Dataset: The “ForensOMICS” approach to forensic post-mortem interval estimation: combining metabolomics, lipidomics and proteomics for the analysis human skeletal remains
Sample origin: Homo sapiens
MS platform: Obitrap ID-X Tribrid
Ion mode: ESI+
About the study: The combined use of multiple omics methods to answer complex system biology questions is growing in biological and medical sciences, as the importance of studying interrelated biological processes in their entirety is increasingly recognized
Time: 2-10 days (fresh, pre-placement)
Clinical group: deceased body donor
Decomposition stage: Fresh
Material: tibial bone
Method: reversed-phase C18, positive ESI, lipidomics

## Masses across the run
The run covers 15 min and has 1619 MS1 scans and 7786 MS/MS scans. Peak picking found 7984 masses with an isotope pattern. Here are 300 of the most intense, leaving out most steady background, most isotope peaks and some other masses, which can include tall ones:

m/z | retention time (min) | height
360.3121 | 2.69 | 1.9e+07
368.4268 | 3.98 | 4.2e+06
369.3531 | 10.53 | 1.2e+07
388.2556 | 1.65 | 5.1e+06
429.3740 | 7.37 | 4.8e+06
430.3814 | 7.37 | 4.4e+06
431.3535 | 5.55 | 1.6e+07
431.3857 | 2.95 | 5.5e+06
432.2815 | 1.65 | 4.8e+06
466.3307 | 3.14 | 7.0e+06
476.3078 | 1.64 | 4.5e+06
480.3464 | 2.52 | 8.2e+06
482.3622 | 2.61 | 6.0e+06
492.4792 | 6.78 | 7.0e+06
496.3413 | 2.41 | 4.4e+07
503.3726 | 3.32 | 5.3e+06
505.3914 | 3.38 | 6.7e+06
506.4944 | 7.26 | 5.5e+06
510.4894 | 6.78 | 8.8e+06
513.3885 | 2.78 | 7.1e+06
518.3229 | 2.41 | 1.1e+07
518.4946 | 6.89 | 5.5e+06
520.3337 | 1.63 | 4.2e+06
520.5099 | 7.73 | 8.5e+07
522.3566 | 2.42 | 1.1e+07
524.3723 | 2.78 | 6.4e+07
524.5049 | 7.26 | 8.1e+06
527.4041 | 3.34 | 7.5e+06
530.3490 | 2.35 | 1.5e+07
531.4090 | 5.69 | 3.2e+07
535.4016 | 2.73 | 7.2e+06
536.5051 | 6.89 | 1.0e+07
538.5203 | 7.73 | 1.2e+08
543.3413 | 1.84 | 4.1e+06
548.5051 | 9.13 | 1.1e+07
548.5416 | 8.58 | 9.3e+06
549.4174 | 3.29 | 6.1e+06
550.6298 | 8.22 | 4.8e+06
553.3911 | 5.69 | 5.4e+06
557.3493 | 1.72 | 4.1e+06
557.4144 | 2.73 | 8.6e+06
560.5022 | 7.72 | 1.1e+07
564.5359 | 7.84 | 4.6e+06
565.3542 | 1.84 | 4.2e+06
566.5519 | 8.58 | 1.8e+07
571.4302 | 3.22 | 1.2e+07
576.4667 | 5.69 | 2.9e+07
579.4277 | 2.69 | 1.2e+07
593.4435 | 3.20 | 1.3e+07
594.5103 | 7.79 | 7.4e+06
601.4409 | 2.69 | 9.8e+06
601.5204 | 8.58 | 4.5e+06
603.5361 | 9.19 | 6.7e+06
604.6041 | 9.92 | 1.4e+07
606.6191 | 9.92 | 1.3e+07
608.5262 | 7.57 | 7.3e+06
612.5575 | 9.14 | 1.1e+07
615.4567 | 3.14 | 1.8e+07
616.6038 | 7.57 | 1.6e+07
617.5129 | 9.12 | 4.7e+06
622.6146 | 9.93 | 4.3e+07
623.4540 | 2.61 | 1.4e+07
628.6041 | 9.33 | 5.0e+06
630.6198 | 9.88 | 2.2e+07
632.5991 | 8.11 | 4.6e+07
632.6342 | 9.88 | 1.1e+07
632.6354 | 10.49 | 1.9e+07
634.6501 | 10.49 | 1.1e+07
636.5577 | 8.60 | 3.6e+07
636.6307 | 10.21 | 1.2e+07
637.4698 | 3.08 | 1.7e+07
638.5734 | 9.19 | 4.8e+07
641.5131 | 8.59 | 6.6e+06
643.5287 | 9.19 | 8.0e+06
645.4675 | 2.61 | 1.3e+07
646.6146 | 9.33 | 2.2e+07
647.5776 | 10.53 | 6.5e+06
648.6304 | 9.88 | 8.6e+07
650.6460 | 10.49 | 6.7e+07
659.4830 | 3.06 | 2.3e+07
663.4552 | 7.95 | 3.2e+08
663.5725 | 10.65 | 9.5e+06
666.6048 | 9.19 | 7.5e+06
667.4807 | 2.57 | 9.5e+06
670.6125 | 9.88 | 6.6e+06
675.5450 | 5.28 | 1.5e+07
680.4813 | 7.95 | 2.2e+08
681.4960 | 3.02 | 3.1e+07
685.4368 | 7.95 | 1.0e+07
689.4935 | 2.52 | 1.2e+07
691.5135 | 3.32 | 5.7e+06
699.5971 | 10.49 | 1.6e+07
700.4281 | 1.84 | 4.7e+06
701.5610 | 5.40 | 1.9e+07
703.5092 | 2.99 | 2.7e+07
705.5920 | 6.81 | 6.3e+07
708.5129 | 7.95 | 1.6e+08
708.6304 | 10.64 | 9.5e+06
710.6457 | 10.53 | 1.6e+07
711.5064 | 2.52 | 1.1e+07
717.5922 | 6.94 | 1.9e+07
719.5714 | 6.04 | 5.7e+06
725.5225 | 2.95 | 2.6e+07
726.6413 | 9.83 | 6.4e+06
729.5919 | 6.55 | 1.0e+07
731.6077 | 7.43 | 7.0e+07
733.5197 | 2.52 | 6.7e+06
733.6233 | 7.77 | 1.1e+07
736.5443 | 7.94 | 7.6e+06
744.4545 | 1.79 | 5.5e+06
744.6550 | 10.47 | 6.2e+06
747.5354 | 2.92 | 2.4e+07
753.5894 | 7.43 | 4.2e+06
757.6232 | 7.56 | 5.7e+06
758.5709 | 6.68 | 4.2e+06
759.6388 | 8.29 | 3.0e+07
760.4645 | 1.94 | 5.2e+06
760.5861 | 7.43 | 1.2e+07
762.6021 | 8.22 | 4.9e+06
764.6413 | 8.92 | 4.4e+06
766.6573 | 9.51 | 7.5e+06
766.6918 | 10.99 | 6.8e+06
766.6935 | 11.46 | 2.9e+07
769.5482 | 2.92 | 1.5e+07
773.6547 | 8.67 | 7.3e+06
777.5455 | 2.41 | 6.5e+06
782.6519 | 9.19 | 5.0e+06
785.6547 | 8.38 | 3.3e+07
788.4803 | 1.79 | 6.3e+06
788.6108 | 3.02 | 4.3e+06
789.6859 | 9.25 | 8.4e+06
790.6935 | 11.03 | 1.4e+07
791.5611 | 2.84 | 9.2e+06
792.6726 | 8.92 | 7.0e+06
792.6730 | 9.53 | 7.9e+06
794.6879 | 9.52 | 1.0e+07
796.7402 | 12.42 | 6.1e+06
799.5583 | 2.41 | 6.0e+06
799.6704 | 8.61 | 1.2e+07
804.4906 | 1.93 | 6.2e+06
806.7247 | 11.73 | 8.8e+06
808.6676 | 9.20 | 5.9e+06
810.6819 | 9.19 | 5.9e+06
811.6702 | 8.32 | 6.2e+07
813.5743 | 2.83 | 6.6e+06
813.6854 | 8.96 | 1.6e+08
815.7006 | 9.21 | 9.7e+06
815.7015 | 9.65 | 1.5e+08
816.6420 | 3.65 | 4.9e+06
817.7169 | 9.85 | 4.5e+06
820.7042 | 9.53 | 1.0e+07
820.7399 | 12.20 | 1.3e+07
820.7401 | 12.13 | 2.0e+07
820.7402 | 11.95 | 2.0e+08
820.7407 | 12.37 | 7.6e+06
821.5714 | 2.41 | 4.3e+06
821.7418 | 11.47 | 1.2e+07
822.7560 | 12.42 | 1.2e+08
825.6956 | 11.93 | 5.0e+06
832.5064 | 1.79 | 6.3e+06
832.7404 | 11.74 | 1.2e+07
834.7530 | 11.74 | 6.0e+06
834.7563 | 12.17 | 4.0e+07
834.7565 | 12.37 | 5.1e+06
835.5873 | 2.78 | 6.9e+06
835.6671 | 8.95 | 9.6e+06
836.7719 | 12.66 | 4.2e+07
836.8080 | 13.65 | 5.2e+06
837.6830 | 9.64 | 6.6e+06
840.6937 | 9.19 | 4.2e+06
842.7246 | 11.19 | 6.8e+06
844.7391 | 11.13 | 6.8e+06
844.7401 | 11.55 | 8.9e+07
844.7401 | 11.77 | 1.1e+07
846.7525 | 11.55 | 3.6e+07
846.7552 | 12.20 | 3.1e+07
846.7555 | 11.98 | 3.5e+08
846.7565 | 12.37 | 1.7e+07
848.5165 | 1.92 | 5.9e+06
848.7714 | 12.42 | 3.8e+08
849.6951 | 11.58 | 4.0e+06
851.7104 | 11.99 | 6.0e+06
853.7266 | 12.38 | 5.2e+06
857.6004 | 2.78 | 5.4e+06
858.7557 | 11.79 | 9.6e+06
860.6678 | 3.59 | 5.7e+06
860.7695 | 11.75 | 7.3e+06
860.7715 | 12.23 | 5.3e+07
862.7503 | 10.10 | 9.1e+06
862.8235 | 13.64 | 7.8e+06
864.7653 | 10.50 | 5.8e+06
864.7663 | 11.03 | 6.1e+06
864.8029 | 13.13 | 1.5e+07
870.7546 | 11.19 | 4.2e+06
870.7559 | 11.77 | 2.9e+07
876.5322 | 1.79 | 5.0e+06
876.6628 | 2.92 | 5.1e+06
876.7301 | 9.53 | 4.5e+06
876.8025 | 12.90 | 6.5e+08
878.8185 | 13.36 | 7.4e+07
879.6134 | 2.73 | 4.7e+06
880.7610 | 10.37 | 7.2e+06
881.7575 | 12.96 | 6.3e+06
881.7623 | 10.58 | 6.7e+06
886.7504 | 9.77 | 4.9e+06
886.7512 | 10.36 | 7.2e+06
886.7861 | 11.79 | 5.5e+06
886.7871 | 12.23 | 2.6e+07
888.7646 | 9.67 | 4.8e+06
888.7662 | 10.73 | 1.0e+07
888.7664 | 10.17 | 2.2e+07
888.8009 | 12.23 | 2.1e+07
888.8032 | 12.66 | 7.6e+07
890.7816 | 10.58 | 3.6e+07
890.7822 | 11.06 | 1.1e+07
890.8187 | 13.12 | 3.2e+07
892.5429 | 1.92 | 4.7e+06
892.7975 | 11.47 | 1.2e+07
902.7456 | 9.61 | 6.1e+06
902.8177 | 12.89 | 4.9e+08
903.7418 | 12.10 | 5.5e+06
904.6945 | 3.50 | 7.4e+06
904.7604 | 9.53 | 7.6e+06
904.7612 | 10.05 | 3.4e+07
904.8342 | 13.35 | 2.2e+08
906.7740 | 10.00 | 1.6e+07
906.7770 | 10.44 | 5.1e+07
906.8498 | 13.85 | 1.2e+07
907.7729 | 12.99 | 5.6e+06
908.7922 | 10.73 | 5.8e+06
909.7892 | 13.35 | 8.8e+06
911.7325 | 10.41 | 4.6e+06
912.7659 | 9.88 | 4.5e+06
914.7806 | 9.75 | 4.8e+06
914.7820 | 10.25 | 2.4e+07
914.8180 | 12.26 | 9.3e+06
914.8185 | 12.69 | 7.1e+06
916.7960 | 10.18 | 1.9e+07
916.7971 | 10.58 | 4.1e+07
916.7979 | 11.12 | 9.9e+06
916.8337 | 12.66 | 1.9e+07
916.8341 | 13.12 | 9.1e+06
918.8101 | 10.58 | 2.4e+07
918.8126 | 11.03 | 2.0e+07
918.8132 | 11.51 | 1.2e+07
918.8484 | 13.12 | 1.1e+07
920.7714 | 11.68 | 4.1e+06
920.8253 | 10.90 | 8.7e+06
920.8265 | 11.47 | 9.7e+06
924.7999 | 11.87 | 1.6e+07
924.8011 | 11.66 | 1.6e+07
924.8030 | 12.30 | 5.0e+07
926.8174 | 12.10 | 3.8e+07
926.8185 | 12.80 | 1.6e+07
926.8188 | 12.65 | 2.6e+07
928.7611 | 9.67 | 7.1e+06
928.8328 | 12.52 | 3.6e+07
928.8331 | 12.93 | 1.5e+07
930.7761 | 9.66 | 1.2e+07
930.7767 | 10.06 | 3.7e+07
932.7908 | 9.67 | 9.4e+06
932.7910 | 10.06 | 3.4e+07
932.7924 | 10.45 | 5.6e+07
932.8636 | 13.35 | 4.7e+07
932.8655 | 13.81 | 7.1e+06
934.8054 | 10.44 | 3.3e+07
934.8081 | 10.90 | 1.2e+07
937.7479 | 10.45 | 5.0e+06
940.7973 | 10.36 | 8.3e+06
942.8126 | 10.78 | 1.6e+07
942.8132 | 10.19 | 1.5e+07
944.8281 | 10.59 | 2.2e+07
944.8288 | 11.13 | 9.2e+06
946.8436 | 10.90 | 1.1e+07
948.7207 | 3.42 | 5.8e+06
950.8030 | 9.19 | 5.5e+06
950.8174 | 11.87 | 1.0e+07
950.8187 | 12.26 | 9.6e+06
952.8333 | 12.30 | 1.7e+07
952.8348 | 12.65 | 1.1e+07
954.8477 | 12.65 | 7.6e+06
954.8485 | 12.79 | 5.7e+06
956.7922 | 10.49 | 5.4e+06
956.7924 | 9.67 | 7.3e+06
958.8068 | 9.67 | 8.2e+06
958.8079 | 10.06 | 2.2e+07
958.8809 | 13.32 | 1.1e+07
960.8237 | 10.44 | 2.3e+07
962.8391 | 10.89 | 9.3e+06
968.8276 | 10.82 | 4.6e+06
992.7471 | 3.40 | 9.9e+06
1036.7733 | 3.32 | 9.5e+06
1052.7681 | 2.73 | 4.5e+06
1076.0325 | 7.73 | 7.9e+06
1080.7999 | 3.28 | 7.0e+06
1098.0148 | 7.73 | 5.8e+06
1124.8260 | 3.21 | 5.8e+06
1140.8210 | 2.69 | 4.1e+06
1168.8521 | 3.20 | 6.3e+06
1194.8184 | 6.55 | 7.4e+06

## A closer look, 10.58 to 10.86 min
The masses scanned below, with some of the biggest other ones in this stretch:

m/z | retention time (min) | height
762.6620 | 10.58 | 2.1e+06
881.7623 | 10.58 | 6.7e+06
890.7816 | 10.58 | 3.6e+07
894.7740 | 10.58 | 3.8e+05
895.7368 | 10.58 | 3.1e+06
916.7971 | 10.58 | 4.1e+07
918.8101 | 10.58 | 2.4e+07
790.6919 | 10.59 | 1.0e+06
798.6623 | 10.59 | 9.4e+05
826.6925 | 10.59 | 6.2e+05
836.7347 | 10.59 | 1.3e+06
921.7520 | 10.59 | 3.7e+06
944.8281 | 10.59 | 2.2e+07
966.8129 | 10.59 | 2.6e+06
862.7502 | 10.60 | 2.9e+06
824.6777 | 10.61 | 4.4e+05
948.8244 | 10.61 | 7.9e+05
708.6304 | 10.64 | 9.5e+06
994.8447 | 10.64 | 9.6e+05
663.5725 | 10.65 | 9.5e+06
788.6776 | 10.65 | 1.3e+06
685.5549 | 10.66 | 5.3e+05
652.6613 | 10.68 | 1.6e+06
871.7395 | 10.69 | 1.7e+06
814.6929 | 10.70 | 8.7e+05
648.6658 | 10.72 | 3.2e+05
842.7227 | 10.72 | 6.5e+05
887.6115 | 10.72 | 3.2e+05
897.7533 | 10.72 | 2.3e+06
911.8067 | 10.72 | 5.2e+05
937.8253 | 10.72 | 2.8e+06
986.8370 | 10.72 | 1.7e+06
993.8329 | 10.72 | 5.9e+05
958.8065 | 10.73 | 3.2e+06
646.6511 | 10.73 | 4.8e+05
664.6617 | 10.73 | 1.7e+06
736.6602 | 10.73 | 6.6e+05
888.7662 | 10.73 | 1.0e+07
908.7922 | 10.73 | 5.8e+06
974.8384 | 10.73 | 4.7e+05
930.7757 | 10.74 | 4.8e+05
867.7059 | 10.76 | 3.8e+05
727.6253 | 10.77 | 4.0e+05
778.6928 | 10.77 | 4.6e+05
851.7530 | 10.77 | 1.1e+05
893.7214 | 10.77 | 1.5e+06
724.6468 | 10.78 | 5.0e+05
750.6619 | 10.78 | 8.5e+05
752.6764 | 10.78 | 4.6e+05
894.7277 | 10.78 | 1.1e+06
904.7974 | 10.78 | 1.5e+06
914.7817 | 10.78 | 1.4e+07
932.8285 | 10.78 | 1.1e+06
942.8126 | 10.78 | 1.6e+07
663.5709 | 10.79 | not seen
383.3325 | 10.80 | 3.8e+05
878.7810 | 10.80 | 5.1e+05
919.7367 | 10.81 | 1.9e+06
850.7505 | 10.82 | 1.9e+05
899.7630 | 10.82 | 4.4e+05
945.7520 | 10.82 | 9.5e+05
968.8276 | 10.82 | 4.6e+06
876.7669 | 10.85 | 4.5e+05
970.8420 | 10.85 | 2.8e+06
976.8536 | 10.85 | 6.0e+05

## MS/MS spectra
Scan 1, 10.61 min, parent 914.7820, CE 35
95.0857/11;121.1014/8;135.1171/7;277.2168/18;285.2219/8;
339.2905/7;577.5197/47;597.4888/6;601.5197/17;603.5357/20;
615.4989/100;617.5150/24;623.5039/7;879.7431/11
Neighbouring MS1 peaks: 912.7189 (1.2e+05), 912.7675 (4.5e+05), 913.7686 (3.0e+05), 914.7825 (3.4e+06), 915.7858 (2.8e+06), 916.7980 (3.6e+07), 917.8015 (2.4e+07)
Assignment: Ion formula probably C57H104NO7+.
Fragment ions:
  879.7431: C57H99O6+
  617.5150: C39H69O5+
  615.4989: C39H67O5+
  603.5357: C39H71O4+
  601.5197: C39H69O4+
  597.4888: C39H65O4+
  577.5197: C37H69O4+
  339.2905: C21H39O3+
  285.2219: C20H29O+
  277.2168: C18H29O2+
  135.1171: C10H15+
  121.1014: C9H13+
  95.0857: C7H11+

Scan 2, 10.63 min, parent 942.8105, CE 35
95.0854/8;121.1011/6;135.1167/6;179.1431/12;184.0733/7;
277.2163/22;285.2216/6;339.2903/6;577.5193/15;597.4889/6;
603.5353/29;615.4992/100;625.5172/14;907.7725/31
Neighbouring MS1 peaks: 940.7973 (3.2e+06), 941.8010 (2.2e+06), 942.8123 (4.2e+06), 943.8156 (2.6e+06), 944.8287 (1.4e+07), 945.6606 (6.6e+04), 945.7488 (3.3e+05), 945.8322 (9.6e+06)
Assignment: Ion formula probably C59H108NO7+.
Fragment ions:
  907.7725: C59H103O6+
  625.5172: C41H69O4+
  615.4992: C39H67O5+
  603.5353: C39H71O4+
  597.4889: C39H65O4+
  577.5193: C37H69O4+
  339.2903: C21H39O3+
  285.2216: C20H29O+
  277.2163: C18H29O2+
  179.1431: C12H19O+
  135.1167: C10H15+
  121.1011: C9H13+
  95.0854: C7H11+

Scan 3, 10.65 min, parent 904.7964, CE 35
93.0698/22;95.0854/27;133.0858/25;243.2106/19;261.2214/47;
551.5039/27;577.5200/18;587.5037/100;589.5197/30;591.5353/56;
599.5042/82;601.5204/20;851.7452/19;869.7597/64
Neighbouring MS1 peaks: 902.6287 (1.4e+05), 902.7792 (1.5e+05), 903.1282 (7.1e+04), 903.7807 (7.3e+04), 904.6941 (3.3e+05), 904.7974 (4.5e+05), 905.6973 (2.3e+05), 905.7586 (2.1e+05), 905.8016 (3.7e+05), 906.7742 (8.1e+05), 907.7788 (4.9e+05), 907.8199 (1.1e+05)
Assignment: Ion formula probably C56H106NO7+.
Fragment ions:
  869.7597: C56H101O6+
  601.5204: C39H69O4+
  591.5353: C38H71O4+
  589.5197: C38H69O4+
  587.5037: C38H67O4+
  577.5200: C37H69O4+
  551.5039: C35H67O4+
  261.2214: C18H29O+
  243.2106: C18H27+
  95.0854: C7H11+
  93.0698: C7H9+

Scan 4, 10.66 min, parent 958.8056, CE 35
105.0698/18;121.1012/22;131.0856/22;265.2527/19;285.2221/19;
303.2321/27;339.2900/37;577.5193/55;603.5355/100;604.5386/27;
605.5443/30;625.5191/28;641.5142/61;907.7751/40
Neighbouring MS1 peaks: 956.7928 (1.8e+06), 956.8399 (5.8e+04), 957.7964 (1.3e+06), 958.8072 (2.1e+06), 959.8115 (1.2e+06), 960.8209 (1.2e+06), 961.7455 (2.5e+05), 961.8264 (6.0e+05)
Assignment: Ion formula probably C59H108NO8+.
Fragment ions:
  641.5142: C41H69O5+
  625.5191: C41H69O4+
  603.5355: C39H71O4+
  577.5193: C37H69O4+
  339.2900: C21H39O3+
  303.2321: C20H31O2+
  285.2221: C20H29O+
  265.2527: C18H33O+
  131.0856: C10H11+
  121.1012: C9H13+
  105.0698: C8H9+

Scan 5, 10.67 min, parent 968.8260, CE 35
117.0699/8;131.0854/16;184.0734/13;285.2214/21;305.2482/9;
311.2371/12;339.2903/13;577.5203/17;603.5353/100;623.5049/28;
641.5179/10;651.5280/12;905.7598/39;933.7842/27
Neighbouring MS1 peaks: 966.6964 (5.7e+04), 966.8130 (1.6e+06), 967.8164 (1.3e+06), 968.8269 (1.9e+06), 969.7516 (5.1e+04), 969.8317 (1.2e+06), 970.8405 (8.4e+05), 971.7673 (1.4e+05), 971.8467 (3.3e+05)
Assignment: Ion formula probably C61H110NO7+.
Fragment ions:
  905.7598: C59H101O6+
  623.5049: C41H67O4+
  603.5353: C39H71O4+
  577.5203: C37H69O4+
  339.2903: C21H39O3+
  311.2371: C22H31O+
  305.2482: C20H33O2+
  285.2214: C20H29O+
  131.0854: C10H11+
  117.0699: C9H9+

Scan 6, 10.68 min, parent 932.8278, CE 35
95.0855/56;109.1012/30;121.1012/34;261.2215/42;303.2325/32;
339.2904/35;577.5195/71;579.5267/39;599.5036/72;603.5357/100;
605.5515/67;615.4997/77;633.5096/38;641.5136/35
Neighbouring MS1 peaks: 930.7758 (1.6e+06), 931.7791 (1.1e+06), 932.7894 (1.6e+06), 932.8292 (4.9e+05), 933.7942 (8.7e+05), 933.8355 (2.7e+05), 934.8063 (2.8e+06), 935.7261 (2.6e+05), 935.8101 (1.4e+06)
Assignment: By mass alone: 121.1012 C9H13+, 109.1012 C8H13+, 95.0855 C7H11+. Formula: undetermined. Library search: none. The spectrum may be mixed.

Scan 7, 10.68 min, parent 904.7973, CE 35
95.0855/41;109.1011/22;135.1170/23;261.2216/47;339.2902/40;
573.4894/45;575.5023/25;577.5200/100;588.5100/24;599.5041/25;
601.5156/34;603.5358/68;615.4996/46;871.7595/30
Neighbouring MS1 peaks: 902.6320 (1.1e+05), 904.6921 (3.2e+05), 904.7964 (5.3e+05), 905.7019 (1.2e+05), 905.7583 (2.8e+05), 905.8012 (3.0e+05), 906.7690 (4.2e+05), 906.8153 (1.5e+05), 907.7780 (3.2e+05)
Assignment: Ion formula C56H106NO7+; adduct and structure open. Likely class: Glycerolipids. This scan alone may not settle the call.
Fragment ions:
  871.7595: C55H101NO6+•
  603.5358: C39H71O4+
  588.5100: C38H68O4+•
  577.5200: C37H69O4+
  575.5023: C37H67O4+
  573.4894: C37H65O4+
  339.2902: C21H39O3+
  261.2216: C18H29O+
  135.1170: C10H15+
  109.1011: C8H13+
  95.0855: C7H11+

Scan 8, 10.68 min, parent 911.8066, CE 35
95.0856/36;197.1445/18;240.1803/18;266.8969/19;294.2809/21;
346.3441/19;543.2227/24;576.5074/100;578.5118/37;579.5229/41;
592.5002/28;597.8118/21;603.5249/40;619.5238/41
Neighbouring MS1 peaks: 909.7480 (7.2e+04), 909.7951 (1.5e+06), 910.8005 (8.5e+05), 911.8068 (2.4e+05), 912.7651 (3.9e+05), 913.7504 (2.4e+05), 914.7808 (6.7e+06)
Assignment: By mass alone: 95.0856 C7H11+. Formula: undetermined. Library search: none.

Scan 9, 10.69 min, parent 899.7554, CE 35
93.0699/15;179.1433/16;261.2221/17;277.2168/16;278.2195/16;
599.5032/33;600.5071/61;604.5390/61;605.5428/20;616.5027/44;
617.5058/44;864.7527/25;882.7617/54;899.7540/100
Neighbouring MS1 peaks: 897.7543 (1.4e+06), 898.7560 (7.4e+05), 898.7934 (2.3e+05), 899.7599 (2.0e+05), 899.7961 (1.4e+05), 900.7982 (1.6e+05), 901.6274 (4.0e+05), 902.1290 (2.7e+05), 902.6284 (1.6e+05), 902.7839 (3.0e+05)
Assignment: By mass alone: 93.0699 C7H9+. Formula: undetermined. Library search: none.

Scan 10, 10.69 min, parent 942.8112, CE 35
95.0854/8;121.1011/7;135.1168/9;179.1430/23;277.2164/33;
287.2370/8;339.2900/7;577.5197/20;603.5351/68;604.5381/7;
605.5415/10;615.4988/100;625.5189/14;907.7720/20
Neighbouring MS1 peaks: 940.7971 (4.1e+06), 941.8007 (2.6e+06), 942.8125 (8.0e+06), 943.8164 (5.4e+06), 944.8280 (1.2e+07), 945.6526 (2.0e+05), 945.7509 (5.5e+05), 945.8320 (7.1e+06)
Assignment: Ion formula probably C59H108NO7+.
Fragment ions:
  907.7720: C59H103O6+
  625.5189: C41H69O4+
  615.4988: C39H67O5+
  603.5351: C39H71O4+
  577.5197: C37H69O4+
  339.2900: C21H39O3+
  287.2370: C20H31O+
  277.2164: C18H29O2+
  179.1430: C12H19O+
  135.1168: C10H15+
  121.1011: C9H13+
  95.0854: C7H11+

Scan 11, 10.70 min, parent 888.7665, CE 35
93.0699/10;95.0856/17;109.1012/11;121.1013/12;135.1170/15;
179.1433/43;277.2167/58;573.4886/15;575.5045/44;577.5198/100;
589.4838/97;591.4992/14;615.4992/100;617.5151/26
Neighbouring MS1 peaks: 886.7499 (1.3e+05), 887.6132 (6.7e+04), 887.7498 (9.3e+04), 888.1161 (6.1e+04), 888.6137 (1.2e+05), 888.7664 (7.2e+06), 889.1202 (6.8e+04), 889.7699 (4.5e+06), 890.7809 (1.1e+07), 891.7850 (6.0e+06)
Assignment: C55H102NO7+; most likely C55H98O7 as [M+NH4]+. No structure assigned.
Fragment ions:
  617.5151: C39H69O5+
  615.4992: C39H67O5+
  591.4992: C37H67O5+
  589.4838: C37H65O5+
  577.5198: C37H69O4+
  575.5045: C37H67O4+
  573.4886: C37H65O4+
  277.2167: C18H29O2+
  179.1433: C12H19O+
  135.1170: C10H15+
  121.1013: C9H13+
  109.1012: C8H13+
  95.0856: C7H11+
  93.0699: C7H9+

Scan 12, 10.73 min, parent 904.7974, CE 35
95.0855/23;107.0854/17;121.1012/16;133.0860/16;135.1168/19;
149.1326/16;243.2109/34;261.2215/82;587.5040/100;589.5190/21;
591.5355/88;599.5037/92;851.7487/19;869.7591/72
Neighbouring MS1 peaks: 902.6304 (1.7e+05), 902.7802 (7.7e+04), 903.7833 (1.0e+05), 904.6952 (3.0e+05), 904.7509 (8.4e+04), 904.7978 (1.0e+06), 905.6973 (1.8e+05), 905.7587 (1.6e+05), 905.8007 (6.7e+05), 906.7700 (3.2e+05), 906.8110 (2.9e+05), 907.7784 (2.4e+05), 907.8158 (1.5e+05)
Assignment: Ion formula probably C56H106NO7+.
Fragment ions:
  869.7591: C56H101O6+
  851.7487: C56H99O5+
  591.5355: C38H71O4+
  589.5190: C38H69O4+
  587.5040: C38H67O4+
  261.2215: C18H29O+
  243.2109: C18H27+
  149.1326: C11H17+
  135.1168: C10H15+
  121.1012: C9H13+
  107.0854: C8H11+
  95.0855: C7H11+

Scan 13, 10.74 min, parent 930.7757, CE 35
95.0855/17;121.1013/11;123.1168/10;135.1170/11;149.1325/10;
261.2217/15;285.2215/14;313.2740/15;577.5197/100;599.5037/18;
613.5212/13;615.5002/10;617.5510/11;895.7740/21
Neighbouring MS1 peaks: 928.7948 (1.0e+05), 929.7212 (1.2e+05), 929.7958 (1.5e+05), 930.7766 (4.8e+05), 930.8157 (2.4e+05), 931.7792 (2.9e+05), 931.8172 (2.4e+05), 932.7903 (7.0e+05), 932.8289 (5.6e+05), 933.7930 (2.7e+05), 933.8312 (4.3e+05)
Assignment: Ion formula C55H105NNaO8+; adduct and structure open. Another ion of the same compound would help confirm this.
Fragment ions:
  617.5510: C40H73O4+
  577.5197: C37H69O4+
  313.2740: C19H37O3+
  285.2215: C20H29O+
  261.2217: C18H29O+
  149.1325: C11H17+
  135.1170: C10H15+
  123.1168: C9H15+
  121.1013: C9H13+
  95.0855: C7H11+

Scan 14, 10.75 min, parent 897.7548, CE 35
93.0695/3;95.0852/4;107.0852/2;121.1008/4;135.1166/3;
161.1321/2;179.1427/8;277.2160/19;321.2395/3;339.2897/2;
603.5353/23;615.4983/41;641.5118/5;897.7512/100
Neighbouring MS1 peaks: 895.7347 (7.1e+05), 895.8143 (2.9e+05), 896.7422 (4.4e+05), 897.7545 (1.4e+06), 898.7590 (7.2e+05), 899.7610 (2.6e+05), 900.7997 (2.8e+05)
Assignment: Elutes with scan 1, and the two masses fit one molecule, C57H100O7, as [M+NH4]+ there and [M+H]+ here. That would make the ion C57H101O7+.
Fragment ions:
  897.7512: precursor
  641.5118: C41H69O5+
  615.4983: C39H67O5+
  603.5353: C39H71O4+
  339.2897: C21H39O3+
  277.2160: C18H29O2+
  179.1427: C12H19O+
  161.1321: C12H17+
  135.1166: C10H15+
  121.1008: C9H13+
  107.0852: C8H11+
  95.0852: C7H11+
  93.0695: C7H9+

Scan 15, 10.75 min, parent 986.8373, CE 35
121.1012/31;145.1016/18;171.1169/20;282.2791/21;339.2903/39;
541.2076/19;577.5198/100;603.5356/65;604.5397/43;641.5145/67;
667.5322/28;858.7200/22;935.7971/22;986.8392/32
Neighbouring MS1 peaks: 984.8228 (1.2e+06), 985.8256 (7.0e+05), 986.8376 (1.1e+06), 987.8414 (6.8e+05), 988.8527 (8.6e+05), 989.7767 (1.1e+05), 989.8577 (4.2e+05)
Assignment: By mass alone: 171.1169 C13H15+, 145.1016 C11H13+, 121.1012 C9H13+. Formula: undetermined. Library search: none.

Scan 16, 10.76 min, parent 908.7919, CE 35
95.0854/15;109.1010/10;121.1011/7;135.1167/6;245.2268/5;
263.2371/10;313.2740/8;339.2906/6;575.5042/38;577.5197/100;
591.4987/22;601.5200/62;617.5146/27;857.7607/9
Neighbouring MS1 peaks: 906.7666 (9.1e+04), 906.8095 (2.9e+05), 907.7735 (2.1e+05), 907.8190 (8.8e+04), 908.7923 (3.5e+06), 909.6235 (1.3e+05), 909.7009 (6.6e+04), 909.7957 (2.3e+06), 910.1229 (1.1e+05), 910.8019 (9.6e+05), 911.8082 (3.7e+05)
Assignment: Ion formula probably C55H106NO8+.
Fragment ions:
  591.4987: C37H67O5+
  577.5197: C37H69O4+
  575.5042: C37H67O4+
  339.2906: C21H39O3+
  313.2740: C19H37O3+
  263.2371: C18H31O+
  245.2268: C18H29+
  135.1167: C10H15+
  121.1011: C9H13+
  109.1010: C8H13+
  95.0854: C7H11+

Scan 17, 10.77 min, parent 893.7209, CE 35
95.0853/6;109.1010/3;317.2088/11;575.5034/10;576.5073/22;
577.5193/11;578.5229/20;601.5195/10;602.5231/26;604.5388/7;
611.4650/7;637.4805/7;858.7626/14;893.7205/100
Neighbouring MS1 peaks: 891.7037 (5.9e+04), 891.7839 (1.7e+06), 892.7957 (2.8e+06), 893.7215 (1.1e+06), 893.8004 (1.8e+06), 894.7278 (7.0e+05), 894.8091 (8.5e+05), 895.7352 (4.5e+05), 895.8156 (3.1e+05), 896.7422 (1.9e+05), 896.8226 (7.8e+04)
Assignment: Appears at about the same time as scan 11, and the two masses fit one molecule, C55H98O7, as [M+NH4]+ there and [M+Na]+ here. That would make the ion C55H98NaO7+.
Fragment ions:
  893.7205: precursor
  637.4805: C39H66NaO5+
  601.5195: C39H69O4+
  577.5193: C37H69O4+
  317.2088: C18H30NaO3+
  109.1010: C8H13+
  95.0853: C7H11+

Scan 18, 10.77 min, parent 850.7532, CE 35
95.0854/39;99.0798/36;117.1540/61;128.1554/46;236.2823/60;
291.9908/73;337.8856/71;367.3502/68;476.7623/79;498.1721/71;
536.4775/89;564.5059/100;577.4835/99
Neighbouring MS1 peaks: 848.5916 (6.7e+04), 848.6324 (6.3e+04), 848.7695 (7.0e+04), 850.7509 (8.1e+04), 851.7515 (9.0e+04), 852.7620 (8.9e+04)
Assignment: Ion formula probably C52H100NO7+. This scan alone may not settle the call. Some main peaks are unassigned, so the spectrum may be mixed.

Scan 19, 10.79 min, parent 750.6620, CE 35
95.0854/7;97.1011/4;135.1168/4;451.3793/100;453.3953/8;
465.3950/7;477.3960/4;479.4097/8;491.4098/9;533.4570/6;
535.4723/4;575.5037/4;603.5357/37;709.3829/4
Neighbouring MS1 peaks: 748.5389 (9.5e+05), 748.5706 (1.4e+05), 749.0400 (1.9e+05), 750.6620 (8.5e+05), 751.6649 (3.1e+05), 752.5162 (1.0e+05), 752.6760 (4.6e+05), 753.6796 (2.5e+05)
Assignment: triacylglycerol; TG 43:2; C46H84O6; [M+NH4]+. Sum composition; the individual chains are not resolved.
Fragment ions:
  603.5357: C39H71O4+
  575.5037: C37H67O4+
  535.4723: C34H63O4+
  533.4570: C34H61O4+
  491.4098: C31H55O4+
  479.4097: C30H55O4+
  465.3950: C29H53O4+
  453.3953: C28H53O4+
  451.3793: C28H51O4+
  135.1168: C10H15+
  97.1011: C7H13+
  95.0854: C7H11+

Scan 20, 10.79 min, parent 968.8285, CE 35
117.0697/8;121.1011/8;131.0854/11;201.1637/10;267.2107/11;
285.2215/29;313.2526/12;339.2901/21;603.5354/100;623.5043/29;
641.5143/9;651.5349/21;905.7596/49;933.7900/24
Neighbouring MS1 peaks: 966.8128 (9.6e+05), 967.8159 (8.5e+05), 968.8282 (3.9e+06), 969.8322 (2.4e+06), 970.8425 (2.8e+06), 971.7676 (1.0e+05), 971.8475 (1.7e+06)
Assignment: Ion formula probably C61H110NO7+.
Fragment ions:
  933.7900: C61H105O6+
  905.7596: C59H101O6+
  651.5349: C43H71O4+
  641.5143: C41H69O5+
  623.5043: C41H67O4+
  603.5354: C39H71O4+
  339.2901: C21H39O3+
  313.2526: C22H33O+
  285.2215: C20H29O+
  267.2107: C20H27+
  201.1637: C15H21+
  131.0854: C10H11+
  121.1011: C9H13+
  117.0697: C9H9+

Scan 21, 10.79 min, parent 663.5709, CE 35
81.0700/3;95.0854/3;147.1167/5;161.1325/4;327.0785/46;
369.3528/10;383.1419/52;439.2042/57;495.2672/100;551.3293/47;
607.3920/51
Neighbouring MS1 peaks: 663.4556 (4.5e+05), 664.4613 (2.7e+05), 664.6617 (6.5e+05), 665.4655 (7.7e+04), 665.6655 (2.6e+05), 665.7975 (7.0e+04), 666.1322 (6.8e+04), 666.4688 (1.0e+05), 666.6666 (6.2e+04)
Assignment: Ion formula probably C45H75O3+. This scan alone may not settle the call. Some main peaks are unassigned, so the spectrum may be mixed.

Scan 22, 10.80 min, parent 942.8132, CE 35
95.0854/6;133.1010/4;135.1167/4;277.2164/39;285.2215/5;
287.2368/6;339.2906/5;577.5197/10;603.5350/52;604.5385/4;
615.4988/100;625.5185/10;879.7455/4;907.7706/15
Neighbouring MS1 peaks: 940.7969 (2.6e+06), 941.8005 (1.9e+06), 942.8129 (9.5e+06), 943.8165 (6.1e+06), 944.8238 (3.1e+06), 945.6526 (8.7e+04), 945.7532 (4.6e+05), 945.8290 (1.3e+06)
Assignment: Ion formula probably C59H108NO7+.
Fragment ions:
  879.7455: C57H99O6+
  625.5185: C41H69O4+
  615.4988: C39H67O5+
  603.5350: C39H71O4+
  577.5197: C37H69O4+
  339.2906: C21H39O3+
  287.2368: C20H31O+
  285.2215: C20H29O+
  277.2164: C18H29O2+
  135.1167: C10H15+
  95.0854: C7H11+

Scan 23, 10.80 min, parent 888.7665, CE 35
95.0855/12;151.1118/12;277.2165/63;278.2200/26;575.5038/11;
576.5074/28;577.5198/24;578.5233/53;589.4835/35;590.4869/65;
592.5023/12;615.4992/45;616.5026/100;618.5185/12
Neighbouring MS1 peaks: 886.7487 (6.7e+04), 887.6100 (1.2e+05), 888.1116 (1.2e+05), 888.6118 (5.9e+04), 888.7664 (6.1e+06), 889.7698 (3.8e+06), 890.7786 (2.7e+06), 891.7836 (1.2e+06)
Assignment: Ion formula C55H102NO7+; adduct and structure open.

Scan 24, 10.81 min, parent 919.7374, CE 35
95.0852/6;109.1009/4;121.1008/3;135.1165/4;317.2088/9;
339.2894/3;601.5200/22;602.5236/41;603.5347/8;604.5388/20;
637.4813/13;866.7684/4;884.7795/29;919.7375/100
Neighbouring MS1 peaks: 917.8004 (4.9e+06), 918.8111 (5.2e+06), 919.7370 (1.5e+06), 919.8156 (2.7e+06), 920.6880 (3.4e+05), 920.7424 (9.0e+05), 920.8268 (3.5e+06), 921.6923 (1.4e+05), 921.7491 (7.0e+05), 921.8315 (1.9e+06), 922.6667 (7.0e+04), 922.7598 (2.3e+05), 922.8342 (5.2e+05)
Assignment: This mass peaks at the same time as that of scan 1, and together they fit one molecule, C57H100O7, as [M+NH4]+ there and [M+Na]+ here. The ion is then C57H100NaO7+.
Fragment ions:
  919.7375: precursor
  601.5200: C39H69O4+
  339.2894: C21H39O3+
  317.2088: C18H30NaO3+
  135.1165: C10H15+
  121.1008: C9H13+
  109.1009: C8H13+
  95.0852: C7H11+

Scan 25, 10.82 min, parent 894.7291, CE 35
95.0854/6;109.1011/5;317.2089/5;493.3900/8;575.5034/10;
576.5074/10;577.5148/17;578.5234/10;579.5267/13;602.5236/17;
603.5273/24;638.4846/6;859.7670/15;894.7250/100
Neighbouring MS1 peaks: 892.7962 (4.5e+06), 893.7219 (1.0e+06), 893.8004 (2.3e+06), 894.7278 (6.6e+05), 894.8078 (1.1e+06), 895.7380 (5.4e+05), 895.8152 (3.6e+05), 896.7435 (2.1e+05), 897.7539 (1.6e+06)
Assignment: By mass alone: 109.1011 C8H13+, 95.0854 C7H11+. Formula: undetermined. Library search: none. The spectrum may be mixed.

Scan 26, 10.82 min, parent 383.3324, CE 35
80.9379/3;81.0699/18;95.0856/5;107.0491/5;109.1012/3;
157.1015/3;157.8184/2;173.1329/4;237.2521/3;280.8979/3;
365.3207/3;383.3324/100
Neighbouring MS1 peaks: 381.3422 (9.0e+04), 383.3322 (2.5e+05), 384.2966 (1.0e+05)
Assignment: Ion formula C27H43O+; adduct and structure open. Likely class: Steroids and steroid derivatives.
Fragment ions:
  383.3324: precursor
  365.3207: C27H41+
  173.1329: C13H17+
  157.1015: C12H13+
  109.1012: C8H13+
  107.0491: C7H7O+
  95.0856: C7H11+
  81.0699: C6H9+

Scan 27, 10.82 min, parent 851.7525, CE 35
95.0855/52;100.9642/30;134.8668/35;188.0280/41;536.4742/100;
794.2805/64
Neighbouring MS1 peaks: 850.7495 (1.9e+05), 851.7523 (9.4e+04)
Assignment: Ion formula probably C52H100NO7+. The selected precursor is its M+1 isotope peak.

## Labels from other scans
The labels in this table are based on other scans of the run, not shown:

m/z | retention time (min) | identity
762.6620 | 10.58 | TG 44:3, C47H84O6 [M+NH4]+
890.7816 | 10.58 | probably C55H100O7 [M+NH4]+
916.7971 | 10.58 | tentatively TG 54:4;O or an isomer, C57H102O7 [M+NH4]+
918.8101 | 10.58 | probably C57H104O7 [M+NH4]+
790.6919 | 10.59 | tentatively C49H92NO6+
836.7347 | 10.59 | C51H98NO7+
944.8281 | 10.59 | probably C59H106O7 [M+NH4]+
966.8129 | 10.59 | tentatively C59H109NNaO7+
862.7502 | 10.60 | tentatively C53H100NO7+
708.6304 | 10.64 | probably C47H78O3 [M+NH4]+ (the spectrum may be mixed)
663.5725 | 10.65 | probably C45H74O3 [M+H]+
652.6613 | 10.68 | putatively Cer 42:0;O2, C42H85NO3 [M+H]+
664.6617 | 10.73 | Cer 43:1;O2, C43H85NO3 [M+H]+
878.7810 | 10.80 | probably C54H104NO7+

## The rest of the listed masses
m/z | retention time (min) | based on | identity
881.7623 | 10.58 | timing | probably [M+H-H2O]+ of the molecule that gives 916.7971 (tentatively TG 54:4;O or an isomer)
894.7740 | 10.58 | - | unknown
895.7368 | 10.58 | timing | probably [M+Na]+ of the molecule that gives 890.7816 (C55H100O7)
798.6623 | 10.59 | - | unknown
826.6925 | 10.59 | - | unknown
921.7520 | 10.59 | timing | probably [M+Na]+ of the molecule that gives 916.7971 (tentatively TG 54:4;O or an isomer)
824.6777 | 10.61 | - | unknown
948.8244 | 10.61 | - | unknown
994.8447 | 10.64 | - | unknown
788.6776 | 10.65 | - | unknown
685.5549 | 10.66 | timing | probably [M+Na]+ of the molecule that gives 663.5725 (C45H74O3)
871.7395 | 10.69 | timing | probably [M+H]+ of the molecule that gives 888.7662 (C55H98O7)
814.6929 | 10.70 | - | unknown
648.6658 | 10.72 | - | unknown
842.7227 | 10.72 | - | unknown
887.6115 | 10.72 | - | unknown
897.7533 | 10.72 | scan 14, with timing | probably [M+H]+ of the molecule that gives 914.7817 (tentatively C57H100O7)
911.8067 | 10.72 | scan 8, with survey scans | probably an isotope peak of 908.7922
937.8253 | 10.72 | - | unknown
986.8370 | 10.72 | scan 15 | unknown
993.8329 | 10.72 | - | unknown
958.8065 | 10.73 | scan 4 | tentatively C59H108NO8+
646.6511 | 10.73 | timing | probably [M+H-H2O]+ of the molecule that gives 664.6617 (Cer 43:1;O2)
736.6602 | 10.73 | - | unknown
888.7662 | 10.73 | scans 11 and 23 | probably C55H98O7 [M+NH4]+
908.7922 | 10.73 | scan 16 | tentatively C55H106NO8+
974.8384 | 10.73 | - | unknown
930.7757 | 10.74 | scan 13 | probably C55H105NNaO8+
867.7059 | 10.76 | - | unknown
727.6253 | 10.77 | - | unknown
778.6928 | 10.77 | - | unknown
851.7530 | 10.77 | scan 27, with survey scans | probably an isotope peak of 850.7505
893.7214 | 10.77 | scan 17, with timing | probably [M+Na]+ of the molecule that gives 888.7662 (C55H98O7)
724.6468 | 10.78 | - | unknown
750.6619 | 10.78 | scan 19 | TG 43:2, C46H84O6 [M+NH4]+
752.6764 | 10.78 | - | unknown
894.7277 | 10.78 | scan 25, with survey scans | probably an isotope peak of 893.7214
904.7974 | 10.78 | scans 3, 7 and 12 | tentatively C56H106NO7+
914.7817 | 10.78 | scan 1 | tentatively C57H104NO7+, which with 897.7533 and 919.7367 fits [M+NH4]+ of C57H100O7
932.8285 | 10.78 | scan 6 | unknown
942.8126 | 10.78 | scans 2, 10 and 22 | tentatively C59H108NO7+
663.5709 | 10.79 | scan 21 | tentatively C45H75O3+ (the spectrum may be mixed) (not in the survey scan, so doubtful)
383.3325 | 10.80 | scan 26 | C27H43O+
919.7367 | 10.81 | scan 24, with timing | probably [M+Na]+ of the molecule that gives 914.7817 (tentatively C57H100O7)
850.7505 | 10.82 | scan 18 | tentatively C52H100NO7+ (the spectrum may be mixed)
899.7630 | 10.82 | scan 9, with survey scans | probably an isotope peak of 897.7533
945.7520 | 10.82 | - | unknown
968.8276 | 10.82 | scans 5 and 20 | tentatively C61H110NO7+
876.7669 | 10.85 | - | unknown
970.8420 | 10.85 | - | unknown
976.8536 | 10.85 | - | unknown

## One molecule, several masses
- At 10.58 min, 3 masses probably come from one molecule, tentatively TG 54:4;O or an isomer (C57H102O7): 916.7971 [M+NH4]+, 921.7520 [M+Na]+ and 881.7623 [M+H-H2O]+.
- At 10.58 min, 2 masses probably come from one molecule, C55H100O7: 890.7816 [M+NH4]+ and 895.7368 [M+Na]+.
- At 10.65 min, 2 masses probably come from one molecule, C45H74O3: 663.5725 [M+H]+ and 685.5549 [M+Na]+.
- At 10.73 min, 2 masses probably come from one molecule, Cer 43:1;O2 (C43H85NO3): 664.6617 [M+H]+ and 646.6511 [M+H-H2O]+.
- At 10.73 min, 3 masses probably come from one molecule, C55H98O7: 888.7662 [M+NH4]+, 871.7395 [M+H]+ and 893.7214 [M+Na]+.
- At 10.78 min, 3 masses probably come from one molecule, C57H100O7: 914.7817 [M+NH4]+, 897.7533 [M+H]+ and 919.7367 [M+Na]+.